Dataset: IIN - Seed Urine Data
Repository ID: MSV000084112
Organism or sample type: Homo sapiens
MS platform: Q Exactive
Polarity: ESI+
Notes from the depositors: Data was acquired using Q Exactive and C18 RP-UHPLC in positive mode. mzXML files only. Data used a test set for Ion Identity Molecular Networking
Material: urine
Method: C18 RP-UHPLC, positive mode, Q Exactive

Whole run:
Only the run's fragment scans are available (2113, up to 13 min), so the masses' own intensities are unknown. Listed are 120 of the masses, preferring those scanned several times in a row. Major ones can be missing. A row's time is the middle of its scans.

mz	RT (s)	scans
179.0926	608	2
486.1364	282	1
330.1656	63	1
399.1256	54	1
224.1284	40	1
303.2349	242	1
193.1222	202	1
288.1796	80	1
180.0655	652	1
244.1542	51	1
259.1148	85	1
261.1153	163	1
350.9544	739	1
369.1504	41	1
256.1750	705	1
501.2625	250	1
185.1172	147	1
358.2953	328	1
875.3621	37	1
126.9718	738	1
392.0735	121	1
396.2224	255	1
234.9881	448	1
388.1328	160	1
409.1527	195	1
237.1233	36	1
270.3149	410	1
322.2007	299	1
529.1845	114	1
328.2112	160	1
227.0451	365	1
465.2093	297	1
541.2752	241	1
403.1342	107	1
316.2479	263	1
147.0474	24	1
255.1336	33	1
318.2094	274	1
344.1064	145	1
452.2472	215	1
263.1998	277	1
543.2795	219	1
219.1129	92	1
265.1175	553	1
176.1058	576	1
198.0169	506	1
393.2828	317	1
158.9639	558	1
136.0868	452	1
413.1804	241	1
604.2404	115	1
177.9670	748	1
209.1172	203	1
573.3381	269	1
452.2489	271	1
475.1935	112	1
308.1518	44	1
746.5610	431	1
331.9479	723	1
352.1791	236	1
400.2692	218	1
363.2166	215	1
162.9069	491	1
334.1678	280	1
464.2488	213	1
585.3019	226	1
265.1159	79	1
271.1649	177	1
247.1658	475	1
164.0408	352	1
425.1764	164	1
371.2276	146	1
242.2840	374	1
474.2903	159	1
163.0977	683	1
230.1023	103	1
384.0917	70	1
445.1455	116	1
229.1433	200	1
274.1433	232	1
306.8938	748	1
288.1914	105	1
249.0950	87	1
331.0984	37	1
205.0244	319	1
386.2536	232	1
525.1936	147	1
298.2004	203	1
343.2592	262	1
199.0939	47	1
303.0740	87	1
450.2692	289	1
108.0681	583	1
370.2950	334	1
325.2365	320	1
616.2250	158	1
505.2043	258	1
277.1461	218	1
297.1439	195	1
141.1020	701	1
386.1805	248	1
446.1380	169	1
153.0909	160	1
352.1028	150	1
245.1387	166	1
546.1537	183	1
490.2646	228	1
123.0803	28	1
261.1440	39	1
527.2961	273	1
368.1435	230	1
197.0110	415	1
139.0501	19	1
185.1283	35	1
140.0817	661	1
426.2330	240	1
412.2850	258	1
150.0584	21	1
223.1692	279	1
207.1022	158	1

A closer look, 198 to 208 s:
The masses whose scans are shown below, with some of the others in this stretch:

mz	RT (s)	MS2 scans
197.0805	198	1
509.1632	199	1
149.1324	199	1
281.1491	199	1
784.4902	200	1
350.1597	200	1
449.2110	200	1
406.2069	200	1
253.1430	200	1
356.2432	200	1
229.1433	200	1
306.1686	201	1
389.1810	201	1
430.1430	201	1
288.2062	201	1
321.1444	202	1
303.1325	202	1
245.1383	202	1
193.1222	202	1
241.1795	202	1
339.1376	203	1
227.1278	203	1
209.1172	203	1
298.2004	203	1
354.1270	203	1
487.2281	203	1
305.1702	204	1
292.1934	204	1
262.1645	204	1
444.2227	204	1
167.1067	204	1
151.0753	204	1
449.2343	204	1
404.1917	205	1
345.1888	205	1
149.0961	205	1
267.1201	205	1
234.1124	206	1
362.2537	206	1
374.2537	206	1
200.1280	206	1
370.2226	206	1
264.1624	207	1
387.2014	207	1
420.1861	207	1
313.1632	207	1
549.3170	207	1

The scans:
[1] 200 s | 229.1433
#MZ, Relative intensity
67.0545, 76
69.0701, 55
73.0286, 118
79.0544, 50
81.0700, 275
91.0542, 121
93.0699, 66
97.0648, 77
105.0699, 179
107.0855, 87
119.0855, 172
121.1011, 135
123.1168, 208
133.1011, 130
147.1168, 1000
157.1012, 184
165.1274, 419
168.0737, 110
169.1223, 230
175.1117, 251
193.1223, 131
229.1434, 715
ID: Level 3: C12H20O4 | [M+H]+ | FA 12:2;O2 or isomer. Compound class: fatty acid.
Assigned peaks: 67.0545 = C5H7+ | 69.0701 = C5H9+ | 79.0544 = C6H7+ | 81.0700 = C6H9+ | 91.0542 = C7H7+ | 93.0699 = C7H9+ | 97.0648 = C6H9O+ | 105.0699 = C8H9+ | 107.0855 = C8H11+ | 119.0855 = C9H11+ | 121.1011 = C9H13+ | 123.1168 = C9H15+ | 133.1011 = C10H13+ | 147.1168 = C11H15+ | 157.1012 = C12H13+ | 165.1274 = C11H17O+ (CH2O2 + H2O lost) | 175.1117 = C12H15O+ (3 H2O lost) | 193.1223 = C12H17O2+ (2 H2O lost) | 229.1434 = C12H21O4+ precursor

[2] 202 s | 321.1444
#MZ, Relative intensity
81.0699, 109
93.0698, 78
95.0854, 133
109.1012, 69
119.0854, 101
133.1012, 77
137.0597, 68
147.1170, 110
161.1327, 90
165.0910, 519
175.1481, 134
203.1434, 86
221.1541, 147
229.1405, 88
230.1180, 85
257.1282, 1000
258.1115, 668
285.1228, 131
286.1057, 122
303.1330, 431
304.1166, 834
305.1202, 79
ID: Ion formula C16H21N2O5+; adduct and structure open.
Assigned peaks: 81.0699 = C6H9+ | 93.0698 = C7H9+ | 95.0854 = C7H11+ | 109.1012 = C8H13+ | 119.0854 = C9H11+ | 133.1012 = C10H13+ | 137.0597 = C8H9O2+ | 147.1170 = C11H15+ | 161.1327 = C12H17+ | 165.0910 = C10H13O2+ | 175.1481 = C13H19+ | 203.1434 = C14H19O+ | 221.1541 = C14H21O2+ (C2N2O3 lost) | 230.1180 = C14H16NO2+ (C2H5NO3 lost) | 257.1282 = C15H17N2O2+ (CH2O2 + H2O lost) | 258.1115 = C15H16NO3+ (CH5NO2 lost) | 285.1228 = C16H17N2O3+ (2 H2O lost) | 303.1330 = C16H19N2O4+ (H2O lost) | 304.1166 = C16H18NO5+ (NH3 lost)

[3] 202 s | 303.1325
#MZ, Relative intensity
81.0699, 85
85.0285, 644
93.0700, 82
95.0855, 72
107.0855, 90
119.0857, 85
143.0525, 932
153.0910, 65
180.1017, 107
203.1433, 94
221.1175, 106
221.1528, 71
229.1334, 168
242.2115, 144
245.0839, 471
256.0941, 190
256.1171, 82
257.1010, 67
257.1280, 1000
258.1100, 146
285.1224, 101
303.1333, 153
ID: Best ion formula, uncertain: C16H19N2O4+. Another ion of the same compound would help confirm this.
Assigned peaks: 81.0699 = C6H9+ | 85.0285 = C4H5O2+ | 93.0700 = C7H9+ | 95.0855 = C7H11+ | 107.0855 = C8H11+ | 119.0857 = C9H11+ | 153.0910 = C9H13O2+ | 180.1017 = C10H14NO2+ | 203.1433 = C14H19O+ (C2N2O3 lost) | 221.1175 = C13H17O3+ (C3H2N2O lost) | 229.1334 = C14H17N2O+ (C2H2O3 lost) | 257.1280 = C15H17N2O2+ (CH2O2 lost) | 285.1224 = C16H17N2O3+ (H2O lost) | 303.1333 = C16H19N2O4+ precursor

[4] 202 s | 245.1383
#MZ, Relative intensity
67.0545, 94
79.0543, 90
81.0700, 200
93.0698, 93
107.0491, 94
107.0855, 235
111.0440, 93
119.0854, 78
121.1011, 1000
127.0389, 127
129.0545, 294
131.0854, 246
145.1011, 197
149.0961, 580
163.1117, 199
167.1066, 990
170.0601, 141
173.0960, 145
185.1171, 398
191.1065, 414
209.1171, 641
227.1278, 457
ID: C12H21O5+; most likely C12H20O5 as [M+H]+. No structure assigned.
Assigned peaks: 67.0545 = C5H7+ | 79.0543 = C6H7+ | 81.0700 = C6H9+ | 93.0698 = C7H9+ | 107.0491 = C7H7O+ | 107.0855 = C8H11+ | 111.0440 = C6H7O2+ | 119.0854 = C9H11+ | 121.1011 = C9H13+ | 127.0389 = C6H7O3+ | 129.0545 = C6H9O3+ | 131.0854 = C10H11+ | 145.1011 = C11H13+ | 149.0961 = C10H13O+ | 163.1117 = C11H15O+ | 167.1066 = C10H15O2+ (C2H6O3 lost) | 173.0960 = C12H13O+ | 185.1171 = C10H17O3+ (C2H4O2 lost) | 191.1065 = C12H15O2+ (3 H2O lost) | 209.1171 = C12H17O3+ (2 H2O lost) | 227.1278 = C12H19O4+ (H2O lost)
Ranked candidates for C12H20O5 [M+H]+: 0.11 6-[5-(carboxymethyl)oxolan-2-yl]hexanoic acid, O=C(O)CCCCCC1CCC(CC(=O)O)O1 | 0.89 something else

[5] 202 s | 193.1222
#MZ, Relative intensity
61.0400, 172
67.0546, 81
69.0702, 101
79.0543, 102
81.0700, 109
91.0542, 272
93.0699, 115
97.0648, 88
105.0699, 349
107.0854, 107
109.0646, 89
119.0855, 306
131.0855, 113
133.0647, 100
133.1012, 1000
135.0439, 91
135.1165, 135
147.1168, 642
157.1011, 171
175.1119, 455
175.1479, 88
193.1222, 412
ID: Comes out with scan 1, and together they fit one molecule, C12H20O4, as [M+H]+ there and [M+H-2H2O]+ here. The ion is then C12H17O2+.
Assigned peaks: 67.0546 = C5H7+ | 69.0702 = C5H9+ | 79.0543 = C6H7+ | 81.0700 = C6H9+ | 91.0542 = C7H7+ | 93.0699 = C7H9+ | 97.0648 = C6H9O+ (C6H8O lost) | 105.0699 = C8H9+ (C4H8O2 lost) | 107.0854 = C8H11+ (C4H6O2 lost) | 109.0646 = C7H9O+ (C5H8O lost) | 119.0855 = C9H11+ (C3H6O2 lost) | 131.0855 = C10H11+ (C2H6O2 lost) | 133.0647 = C9H9O+ (C3H8O lost) | 133.1012 = C10H13+ (C2H4O2 lost) | 135.0439 = C8H7O2+ (C4H10 lost) | 135.1165 = C10H15+ (C2H2O2 lost) | 147.1168 = C11H15+ (CH2O2 lost) | 157.1011 = C12H13+ (2 H2O lost) | 175.1119 = C12H15O+ (H2O lost) | 193.1222 = C12H17O2+ precursor

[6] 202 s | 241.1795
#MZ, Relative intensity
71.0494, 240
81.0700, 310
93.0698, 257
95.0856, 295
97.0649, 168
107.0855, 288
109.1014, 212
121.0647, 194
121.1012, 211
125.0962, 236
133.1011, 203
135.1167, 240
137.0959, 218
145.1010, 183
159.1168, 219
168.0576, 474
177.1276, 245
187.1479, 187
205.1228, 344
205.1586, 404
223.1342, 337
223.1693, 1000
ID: Ion formula C14H25O3+; adduct and structure open.
Assigned peaks: 71.0494 = C4H7O+ | 81.0700 = C6H9+ | 93.0698 = C7H9+ | 95.0856 = C7H11+ | 97.0649 = C6H9O+ | 107.0855 = C8H11+ | 109.1014 = C8H13+ | 121.0647 = C8H9O+ | 121.1012 = C9H13+ | 125.0962 = C8H13O+ | 135.1167 = C10H15+ | 137.0959 = C9H13O+ | 145.1010 = C11H13+ | 159.1168 = C12H15+ | 177.1276 = C12H17O+ | 187.1479 = C14H19+ (3 H2O lost) | 205.1586 = C14H21O+ (2 H2O lost) | 223.1693 = C14H23O2+ (H2O lost)
Ranked candidates for C14H24O3 [M+H]+: 0.05 oxacyclopentadecane-2,10-dione, O=C1CCCCCCCC(=O)OCCCCC1 | 0.04 oxacyclopentadecane-2,11-dione, O=C1CCCCCCCCC(=O)OCCCC1 | 0.03 oxacyclopentadecane-2,12-dione, O=C1CCCCCCCCCC(=O)OCCC1 | 0.88 something else

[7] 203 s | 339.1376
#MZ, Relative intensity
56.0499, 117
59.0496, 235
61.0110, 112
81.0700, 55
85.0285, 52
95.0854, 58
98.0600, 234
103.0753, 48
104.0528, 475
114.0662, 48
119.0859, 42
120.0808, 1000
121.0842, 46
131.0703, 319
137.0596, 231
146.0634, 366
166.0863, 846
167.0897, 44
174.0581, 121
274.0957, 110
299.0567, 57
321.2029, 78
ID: Likely N-acetyl-methionyl-phenylalanine, CSCCC(NC(C)=O)C(=O)NC(Cc1ccccc1)C(=O)O or a close isomer (C16H22N2O4S, [M+H]+). Class: Carboxylic acids and derivatives.
Assigned peaks: 56.0499 = C3H6N+ | 59.0496 = C3H7O+ | 61.0110 = C2H5S+ | 81.0700 = C6H9+ | 85.0285 = C4H5O2+ | 95.0854 = C7H11+ | 98.0600 = C5H8NO+ | 103.0753 = C5H11O2+ | 104.0528 = C4H10NS+ | 119.0859 = C9H11+ | 120.0808 = C8H10N+ | 131.0703 = C6H11O3+ | 137.0596 = C8H9O2+ | 146.0634 = C6H12NOS+ | 166.0863 = C9H12NO2+ | 174.0581 = C7H12NO2S+

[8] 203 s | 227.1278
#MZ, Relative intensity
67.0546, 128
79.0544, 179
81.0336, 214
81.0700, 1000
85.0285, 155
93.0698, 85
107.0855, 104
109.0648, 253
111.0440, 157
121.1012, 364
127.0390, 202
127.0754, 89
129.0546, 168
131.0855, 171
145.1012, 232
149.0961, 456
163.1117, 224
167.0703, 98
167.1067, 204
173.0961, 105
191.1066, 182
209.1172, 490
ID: Appears at about the same time as scan 4, and the two masses fit one molecule, C12H20O5, as [M+H]+ there and [M+H-H2O]+ here. So this ion is probably C12H19O4+.
Assigned peaks: 67.0546 = C5H7+ | 79.0544 = C6H7+ | 81.0336 = C5H5O+ | 81.0700 = C6H9+ | 85.0285 = C4H5O2+ | 93.0698 = C7H9+ | 107.0855 = C8H11+ | 109.0648 = C7H9O+ | 111.0440 = C6H7O2+ | 121.1012 = C9H13+ | 127.0390 = C6H7O3+ | 127.0754 = C7H11O2+ | 129.0546 = C6H9O3+ (C6H10O lost) | 131.0855 = C10H11+ | 145.1012 = C11H13+ | 149.0961 = C10H13O+ (C2H6O3 lost) | 163.1117 = C11H15O+ (CH2O2 + H2O lost) | 167.0703 = C9H11O3+ (C3H8O lost) | 167.1067 = C10H15O2+ (C2H4O2 lost) | 173.0961 = C12H13O+ (3 H2O lost) | 191.1066 = C12H15O2+ (2 H2O lost) | 209.1172 = C12H17O3+ (H2O lost)

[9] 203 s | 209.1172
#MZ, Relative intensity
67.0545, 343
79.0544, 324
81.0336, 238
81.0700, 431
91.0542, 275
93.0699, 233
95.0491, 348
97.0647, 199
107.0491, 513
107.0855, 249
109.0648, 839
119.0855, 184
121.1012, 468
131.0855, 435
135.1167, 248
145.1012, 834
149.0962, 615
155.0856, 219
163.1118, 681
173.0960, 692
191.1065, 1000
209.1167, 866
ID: Elutes with scan 4, and together they fit one molecule, C12H20O5, as [M+H]+ there and [M+H-2H2O]+ here. That would make the ion C12H17O3+.
Assigned peaks: 67.0545 = C5H7+ | 79.0544 = C6H7+ | 81.0336 = C5H5O+ | 81.0700 = C6H9+ | 91.0542 = C7H7+ | 93.0699 = C7H9+ | 95.0491 = C6H7O+ | 97.0647 = C6H9O+ | 107.0491 = C7H7O+ | 107.0855 = C8H11+ | 109.0648 = C7H9O+ | 119.0855 = C9H11+ (C3H6O3 lost) | 121.1012 = C9H13+ (C3H4O3 lost) | 131.0855 = C10H11+ (C2H6O3 lost) | 135.1167 = C10H15+ (C2H2O3 lost) | 145.1012 = C11H13+ (CH2O2 + H2O lost) | 149.0962 = C10H13O+ (C2H4O2 lost) | 155.0856 = C12H11+ (3 H2O lost) | 163.1118 = C11H15O+ (CH2O2 lost) | 173.0960 = C12H13O+ (2 H2O lost) | 191.1065 = C12H15O2+ (H2O lost) | 209.1167 = C12H17O3+ precursor

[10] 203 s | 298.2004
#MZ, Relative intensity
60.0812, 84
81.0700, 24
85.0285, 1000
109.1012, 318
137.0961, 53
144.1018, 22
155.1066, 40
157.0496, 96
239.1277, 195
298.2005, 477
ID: Fragments are those of a acylcarnitine. Mass fits CAR 9:2, C16H27NO4, as [M+H]+. The chain is known only by its carbons and double bonds.
Assigned peaks: 60.0812 = C3H10N+ | 85.0285 = C4H5O2+ | 109.1012 = C8H13+ | 137.0961 = C9H13O+ | 157.0496 = C7H9O4+ | 239.1277 = C13H19O4+ (C3H9N lost) | 298.2005 = C16H28NO4+ precursor

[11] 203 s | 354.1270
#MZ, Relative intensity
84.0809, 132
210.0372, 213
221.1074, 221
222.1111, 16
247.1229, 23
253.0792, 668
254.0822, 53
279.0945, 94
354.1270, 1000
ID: C19H20N3O2S+; most likely C19H19N3O2S as [M+H]+. No structure assigned. Class: Benzothiazepines.
Assigned peaks: 84.0809 = C5H10N+ | 210.0372 = C13H8NS+ | 221.1074 = C15H13N2+ | 253.0792 = C15H13N2S+ | 279.0945 = C17H15N2S+ (C2H5NO2 lost) | 354.1270 = C19H20N3O2S+ precursor
Ranked candidates for C19H19N3O2S [M+H]+: 0.20 O=C(O)CN1CCN(C2=Nc3ccccc3Sc3ccccc32)CC1 (in silico) | 0.80 something else

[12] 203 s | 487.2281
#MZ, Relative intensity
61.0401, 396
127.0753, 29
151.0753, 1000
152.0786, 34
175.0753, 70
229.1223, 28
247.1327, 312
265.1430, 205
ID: Best ion formula, uncertain: C22H35N2O10+. Another ion of the same compound would help confirm this.
Assigned peaks: 151.0753 = C9H11O2+ | 175.0753 = C11H11O2+ | 247.1327 = C15H19O3+ | 265.1430 = C15H21O4+

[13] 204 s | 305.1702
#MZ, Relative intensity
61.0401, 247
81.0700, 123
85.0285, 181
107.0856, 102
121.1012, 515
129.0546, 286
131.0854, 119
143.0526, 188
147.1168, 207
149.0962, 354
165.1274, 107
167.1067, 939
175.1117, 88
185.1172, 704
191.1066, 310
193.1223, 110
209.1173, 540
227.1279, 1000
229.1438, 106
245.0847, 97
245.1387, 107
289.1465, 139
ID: Ranked ion formulas (unconfirmed): C13H25N2O6+, score 0.48. Small ions: 165.1274 C11H17O+, 149.0962 C10H13O+, 129.0546 C6H9O3+, 107.0856 C8H11+, 85.0285 C4H5O2+, 81.0700 C6H9+.

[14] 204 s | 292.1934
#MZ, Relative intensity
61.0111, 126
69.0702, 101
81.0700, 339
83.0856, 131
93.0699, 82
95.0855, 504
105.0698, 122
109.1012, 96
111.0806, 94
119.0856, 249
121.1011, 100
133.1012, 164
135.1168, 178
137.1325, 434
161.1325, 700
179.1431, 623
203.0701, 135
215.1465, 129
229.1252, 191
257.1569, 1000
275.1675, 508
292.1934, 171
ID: Ranked ion formulas (unconfirmed): C14H30NO3S+, score 0.79. If C14H30NO3S+: assigned ions: 275.1675 C14H27O3S+, 257.1569 C14H25O2S+, 229.1252 C12H21O2S+, 215.1465 C12H23OS+, 179.1431 C12H19O+, 161.1325 C12H17+, 137.1325 C10H17+, 135.1168 C10H15+, 133.1012 C10H13+, 121.1011 C9H13+, 119.0856 C9H11+, 111.0806 C7H11O+, 109.1012 C8H13+, 105.0698 C8H9+, 95.0855 C7H11+, 93.0699 C7H9+, 83.0856 C6H11+, 81.0700 C6H9+, 69.0702 C5H9+, 61.0111 C2H5S+. Precursor loses NH3 to 275.1675, H2O + NH3 to 257.1569.

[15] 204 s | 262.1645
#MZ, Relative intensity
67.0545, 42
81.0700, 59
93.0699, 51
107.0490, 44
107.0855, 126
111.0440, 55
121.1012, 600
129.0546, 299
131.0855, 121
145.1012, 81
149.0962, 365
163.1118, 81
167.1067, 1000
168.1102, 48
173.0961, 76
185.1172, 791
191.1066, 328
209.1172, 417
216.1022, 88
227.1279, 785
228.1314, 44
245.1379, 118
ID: Elutes with scan 4, and the two masses fit one molecule, C12H20O5, as [M+H]+ there and [M+NH4]+ here. That would make the ion C12H24NO5+.
Assigned peaks: 81.0700 = C6H9+ | 93.0699 = C7H9+ | 107.0490 = C7H7O+ | 107.0855 = C8H11+ | 111.0440 = C6H7O2+ | 121.1012 = C9H13+ | 131.0855 = C10H11+ | 145.1012 = C11H13+ | 149.0962 = C10H13O+ | 163.1118 = C11H15O+ | 167.1067 = C10H15O2+ | 185.1172 = C10H17O3+ (C2H7NO2 lost) | 191.1066 = C12H15O2+ | 209.1172 = C12H17O3+ (2 H2O + NH3 lost) | 227.1279 = C12H19O4+ (H2O + NH3 lost)

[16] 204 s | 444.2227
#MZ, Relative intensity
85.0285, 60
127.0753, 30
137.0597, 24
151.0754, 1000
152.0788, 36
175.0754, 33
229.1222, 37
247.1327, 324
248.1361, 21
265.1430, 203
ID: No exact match. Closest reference: a known compound, COc1c(CCC(=O)O)cccc1OC1OC(CO)C(O)C(O)C1O ([M+NH4]+ 376.1602), shifted by +68.0626 (+C5H8). Likely C21H30O9, observed as [M+NH4]+. Treat the relationship as a lead only.
Assigned peaks: 85.0285 = C4H5O2+ | 137.0597 = C8H9O2+ | 151.0754 = C9H11O2+ | 247.1327 = C15H19O3+ | 265.1430 = C15H21O4+

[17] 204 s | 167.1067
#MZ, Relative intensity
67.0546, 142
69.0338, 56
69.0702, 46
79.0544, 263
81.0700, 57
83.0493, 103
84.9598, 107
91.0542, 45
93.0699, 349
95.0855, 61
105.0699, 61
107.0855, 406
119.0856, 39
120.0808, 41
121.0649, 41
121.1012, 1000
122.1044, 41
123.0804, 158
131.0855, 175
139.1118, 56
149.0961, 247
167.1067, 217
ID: Ion formula C10H15O2+; adduct and structure open.
Assigned peaks: 67.0546 = C5H7+ | 69.0338 = C4H5O+ (C6H10O lost) | 69.0702 = C5H9+ (C5H6O2 lost) | 79.0544 = C6H7+ (C4H8O2 lost) | 81.0700 = C6H9+ (C4H6O2 lost) | 83.0493 = C5H7O+ (C5H8O lost) | 91.0542 = C7H7+ (C3H8O2 lost) | 93.0699 = C7H9+ (C3H6O2 lost) | 95.0855 = C7H11+ (C3H4O2 lost) | 105.0699 = C8H9+ (C2H6O2 lost) | 107.0855 = C8H11+ (C2H4O2 lost) | 121.0649 = C8H9O+ (C2H6O lost) | 121.1012 = C9H13+ (CH2O2 lost) | 123.0804 = C8H11O+ (C2H4O lost) | 131.0855 = C10H11+ (2 H2O lost) | 139.1118 = C9H15O+ (CO lost) | 149.0961 = C10H13O+ (H2O lost) | 167.1067 = C10H15O2+ precursor

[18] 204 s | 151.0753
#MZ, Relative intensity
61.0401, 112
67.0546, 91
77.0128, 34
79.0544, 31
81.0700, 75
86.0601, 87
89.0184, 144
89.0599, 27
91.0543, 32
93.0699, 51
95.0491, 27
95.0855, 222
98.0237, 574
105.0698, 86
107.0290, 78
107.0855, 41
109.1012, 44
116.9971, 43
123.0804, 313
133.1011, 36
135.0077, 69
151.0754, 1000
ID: Ion formula C9H11O2+; adduct and structure open.

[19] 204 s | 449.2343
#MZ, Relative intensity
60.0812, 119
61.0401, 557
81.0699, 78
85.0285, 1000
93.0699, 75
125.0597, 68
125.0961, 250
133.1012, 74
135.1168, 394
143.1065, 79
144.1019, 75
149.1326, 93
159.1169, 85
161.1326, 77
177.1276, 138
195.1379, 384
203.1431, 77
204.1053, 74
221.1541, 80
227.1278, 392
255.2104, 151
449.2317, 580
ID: Small ions: 161.1326 C12H17+, 159.1169 C12H15+, 149.1326 C11H17+, 144.1019 C7H14NO2+, 143.1065 C8H15O2+, 135.1168 C10H15+, 133.1012 C10H13+, 125.0961 C8H13O+, 125.0597 C7H9O2+, 93.0699 C7H9+, 85.0285 C4H5O2+, 81.0699 C6H9+, 60.0812 C3H10N+. Commonly read as 85.0285 (the acylcarnitine marker), though other structures fit.

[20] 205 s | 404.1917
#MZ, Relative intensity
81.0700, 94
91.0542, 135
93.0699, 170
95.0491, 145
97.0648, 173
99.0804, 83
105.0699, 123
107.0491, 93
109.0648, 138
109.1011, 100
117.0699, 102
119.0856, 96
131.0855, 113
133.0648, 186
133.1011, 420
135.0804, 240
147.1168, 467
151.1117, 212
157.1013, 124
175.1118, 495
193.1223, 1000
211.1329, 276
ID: C18H30NO9+; most likely C18H26O9 as [M+NH4]+. No structure assigned.
Assigned peaks: 81.0700 = C6H9+ | 91.0542 = C7H7+ | 93.0699 = C7H9+ | 95.0491 = C6H7O+ | 97.0648 = C6H9O+ | 99.0804 = C6H11O+ | 105.0699 = C8H9+ | 107.0491 = C7H7O+ | 109.0648 = C7H9O+ | 109.1011 = C8H13+ | 117.0699 = C9H9+ | 119.0856 = C9H11+ | 131.0855 = C10H11+ | 133.0648 = C9H9O+ | 133.1011 = C10H13+ | 135.0804 = C9H11O+ | 147.1168 = C11H15+ | 151.1117 = C10H15O+ | 157.1013 = C12H13+ | 175.1118 = C12H15O+ | 193.1223 = C12H17O2+ | 211.1329 = C12H19O3+

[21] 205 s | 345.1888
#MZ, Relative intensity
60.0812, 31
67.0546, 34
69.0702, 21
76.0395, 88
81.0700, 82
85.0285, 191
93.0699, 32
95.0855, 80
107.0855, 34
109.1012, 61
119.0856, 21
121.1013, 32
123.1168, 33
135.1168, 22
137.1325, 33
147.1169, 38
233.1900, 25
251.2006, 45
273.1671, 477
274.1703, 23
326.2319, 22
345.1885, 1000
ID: C15H30NaO7+; most likely C15H30O7 as [M+Na]+. No structure assigned. Another ion of the same compound would help confirm this.
Assigned peaks: 67.0546 = C5H7+ | 69.0702 = C5H9+ | 81.0700 = C6H9+ | 85.0285 = C4H5O2+ | 93.0699 = C7H9+ | 95.0855 = C7H11+ | 107.0855 = C8H11+ | 109.1012 = C8H13+ | 119.0856 = C9H11+ | 121.1013 = C9H13+ | 123.1168 = C9H15+ | 135.1168 = C10H15+ | 137.1325 = C10H17+ | 147.1169 = C11H15+ | 273.1671 = C12H26NaO5+ (C3H4O2 lost) | 345.1885 = C15H30NaO7+ precursor

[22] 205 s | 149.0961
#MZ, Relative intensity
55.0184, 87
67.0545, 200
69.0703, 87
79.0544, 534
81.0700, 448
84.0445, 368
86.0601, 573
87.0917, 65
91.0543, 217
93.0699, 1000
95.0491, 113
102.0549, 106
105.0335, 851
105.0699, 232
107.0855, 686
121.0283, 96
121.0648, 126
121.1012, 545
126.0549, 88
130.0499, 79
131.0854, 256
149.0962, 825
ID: Ion formula C10H13O+; adduct and structure open.
Assigned peaks: 55.0184 = C3H3O+ (C7H10 lost) | 67.0545 = C5H7+ (C5H6O lost) | 69.0703 = C5H9+ (C5H4O lost) | 79.0544 = C6H7+ (C4H6O lost) | 81.0700 = C6H9+ (C4H4O lost) | 91.0543 = C7H7+ (C3H6O lost) | 93.0699 = C7H9+ (C3H4O lost) | 95.0491 = C6H7O+ (C4H6 lost) | 105.0335 = C7H5O+ (C3H8 lost) | 105.0699 = C8H9+ (C2H4O lost) | 107.0855 = C8H11+ (C2H2O lost) | 121.0648 = C8H9O+ (C2H4 lost) | 121.1012 = C9H13+ (CO lost) | 131.0854 = C10H11+ (H2O lost) | 149.0962 = C10H13O+ precursor

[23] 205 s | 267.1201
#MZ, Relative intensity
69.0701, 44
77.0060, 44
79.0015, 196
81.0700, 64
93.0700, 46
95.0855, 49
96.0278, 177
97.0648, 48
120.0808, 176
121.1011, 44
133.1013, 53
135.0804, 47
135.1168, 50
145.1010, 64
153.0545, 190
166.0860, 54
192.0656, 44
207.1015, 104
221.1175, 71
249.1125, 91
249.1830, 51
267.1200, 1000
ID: Comes out with scan 4, and the two masses fit one molecule, C12H20O5, as [M+H]+ there and [M+Na]+ here. From this scan alone: Small ions: 135.1168 C10H15+, 121.1011 C9H13+, 120.0808 C8H10N+, 97.0648 C6H9O+, 95.0855 C7H11+, 93.0700 C7H9+, 81.0700 C6H9+, 69.0701 C5H9+. Commonly read as 120.0808 (phenylalanine immonium), though other structures fit.

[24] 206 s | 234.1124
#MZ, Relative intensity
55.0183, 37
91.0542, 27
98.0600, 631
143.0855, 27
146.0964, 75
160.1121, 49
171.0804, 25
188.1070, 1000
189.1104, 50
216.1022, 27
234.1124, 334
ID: C13H16NO3+; most likely C13H15NO3 as [M+H]+. No structure assigned.
Assigned peaks: 98.0600 = C5H8NO+ | 146.0964 = C10H12N+ (C3H4O3 lost) | 160.1121 = C11H14N+ (C2H2O3 lost) | 188.1070 = C12H14NO+ (CH2O2 lost) | 234.1124 = C13H16NO3+ precursor
Ranked candidates for C13H15NO3 [M+H]+: 0.23 2-(6-oxopiperidin-2-yl)-2-phenylacetic acid, O=C1CCCC(C(C(=O)O)c2ccccc2)N1 | 0.77 something else

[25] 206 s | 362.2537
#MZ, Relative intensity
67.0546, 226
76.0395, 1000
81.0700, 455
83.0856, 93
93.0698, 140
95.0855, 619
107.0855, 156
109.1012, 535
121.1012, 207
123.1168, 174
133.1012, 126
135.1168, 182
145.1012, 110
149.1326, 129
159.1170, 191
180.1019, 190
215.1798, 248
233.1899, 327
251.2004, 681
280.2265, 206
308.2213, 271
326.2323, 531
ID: C18H36NO6+; most likely C18H35NO6 as [M+H]+. No structure assigned. Class: Carboxylic acids and derivatives.
Assigned peaks: 67.0546 = C5H7+ | 76.0395 = C2H6NO2+ | 81.0700 = C6H9+ | 83.0856 = C6H11+ | 93.0698 = C7H9+ | 95.0855 = C7H11+ | 107.0855 = C8H11+ | 109.1012 = C8H13+ | 121.1012 = C9H13+ | 123.1168 = C9H15+ | 133.1012 = C10H13+ | 135.1168 = C10H15+ | 145.1012 = C11H13+ | 149.1326 = C11H17+ | 159.1170 = C12H15+ | 180.1019 = C10H14NO2+ | 215.1798 = C16H23+ | 233.1899 = C16H25O+ | 251.2004 = C16H27O2+ | 280.2265 = C17H30NO2+ | 308.2213 = C18H30NO3+ (3 H2O lost) | 326.2323 = C18H32NO4+ (2 H2O lost)
Ranked candidates for C18H35NO6 [M+H]+: 0.16 O=C(O)CNC(=O)CCCCCCCC(O)C(O)CCCCCCO (in silico) | 0.84 something else

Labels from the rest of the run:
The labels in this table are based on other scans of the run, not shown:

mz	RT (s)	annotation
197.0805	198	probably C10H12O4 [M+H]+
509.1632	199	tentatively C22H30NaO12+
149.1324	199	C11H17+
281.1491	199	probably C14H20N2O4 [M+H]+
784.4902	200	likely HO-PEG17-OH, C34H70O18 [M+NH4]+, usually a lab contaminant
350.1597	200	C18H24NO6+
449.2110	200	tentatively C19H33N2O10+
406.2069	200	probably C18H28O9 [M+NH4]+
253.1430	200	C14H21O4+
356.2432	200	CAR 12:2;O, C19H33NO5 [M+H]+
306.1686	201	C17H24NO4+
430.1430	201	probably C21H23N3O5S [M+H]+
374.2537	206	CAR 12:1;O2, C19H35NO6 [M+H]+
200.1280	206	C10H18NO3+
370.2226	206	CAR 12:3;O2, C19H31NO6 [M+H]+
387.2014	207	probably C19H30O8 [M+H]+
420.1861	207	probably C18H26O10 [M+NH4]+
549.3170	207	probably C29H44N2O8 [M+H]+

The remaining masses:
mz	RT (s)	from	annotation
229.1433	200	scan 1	tentatively FA 12:2;O2 or an isomer, C12H20O4 [M+H]+
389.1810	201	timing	probably [M+H]+ of the molecule that gives 406.2069 (C18H28O9)
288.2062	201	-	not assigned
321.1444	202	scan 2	C16H21N2O5+
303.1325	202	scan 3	tentatively C16H19N2O4+
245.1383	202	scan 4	probably C12H20O5 [M+H]+
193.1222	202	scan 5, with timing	probably [M+H-2H2O]+ of the molecule that gives 229.1433 (tentatively FA 12:2;O2 or an isomer)
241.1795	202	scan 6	C14H25O3+
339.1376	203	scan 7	likely N-acetyl-methionyl-phenylalanine or an isomer, C16H22N2O4S [M+H]+
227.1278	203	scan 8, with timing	probably [M+H-H2O]+ of the molecule that gives 245.1383 (C12H20O5)
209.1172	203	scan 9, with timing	probably [M+H-2H2O]+ of the molecule that gives 245.1383 (C12H20O5)
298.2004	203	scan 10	CAR 9:2, C16H27NO4 [M+H]+
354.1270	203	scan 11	probably C19H19N3O2S [M+H]+
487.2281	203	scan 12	tentatively C22H35N2O10+
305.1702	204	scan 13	not assigned
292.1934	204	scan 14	not assigned
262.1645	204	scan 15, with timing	probably [M+NH4]+ of the molecule that gives 245.1383 (C12H20O5)
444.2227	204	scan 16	probably C21H30O9 [M+NH4]+
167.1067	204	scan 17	C10H15O2+
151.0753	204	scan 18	probably C9H11O2+
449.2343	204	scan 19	not assigned
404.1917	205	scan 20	probably C18H26O9 [M+NH4]+
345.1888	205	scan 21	probably C15H30O7 [M+Na]+
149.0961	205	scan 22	C10H13O+
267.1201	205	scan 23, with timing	probably [M+Na]+ of the molecule that gives 245.1383 (C12H20O5)
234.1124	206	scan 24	probably C13H15NO3 [M+H]+
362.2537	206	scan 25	probably C18H35NO6 [M+H]+
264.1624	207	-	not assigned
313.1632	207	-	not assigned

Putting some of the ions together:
- At 200 s, 2 masses probably come from one molecule, C18H28O9: 406.2069 [M+NH4]+ and 389.1810 [M+H]+.
- At 200 s, 2 masses probably come from one molecule, tentatively FA 12:2;O2 or an isomer (C12H20O4): 229.1433 [M+H]+ and 193.1222 [M+H-2H2O]+.
- At 202 s, 5 masses probably come from one molecule, C12H20O5: 245.1383 [M+H]+, 267.1201 [M+Na]+, 262.1645 [M+NH4]+, 227.1278 [M+H-H2O]+ and 209.1172 [M+H-2H2O]+.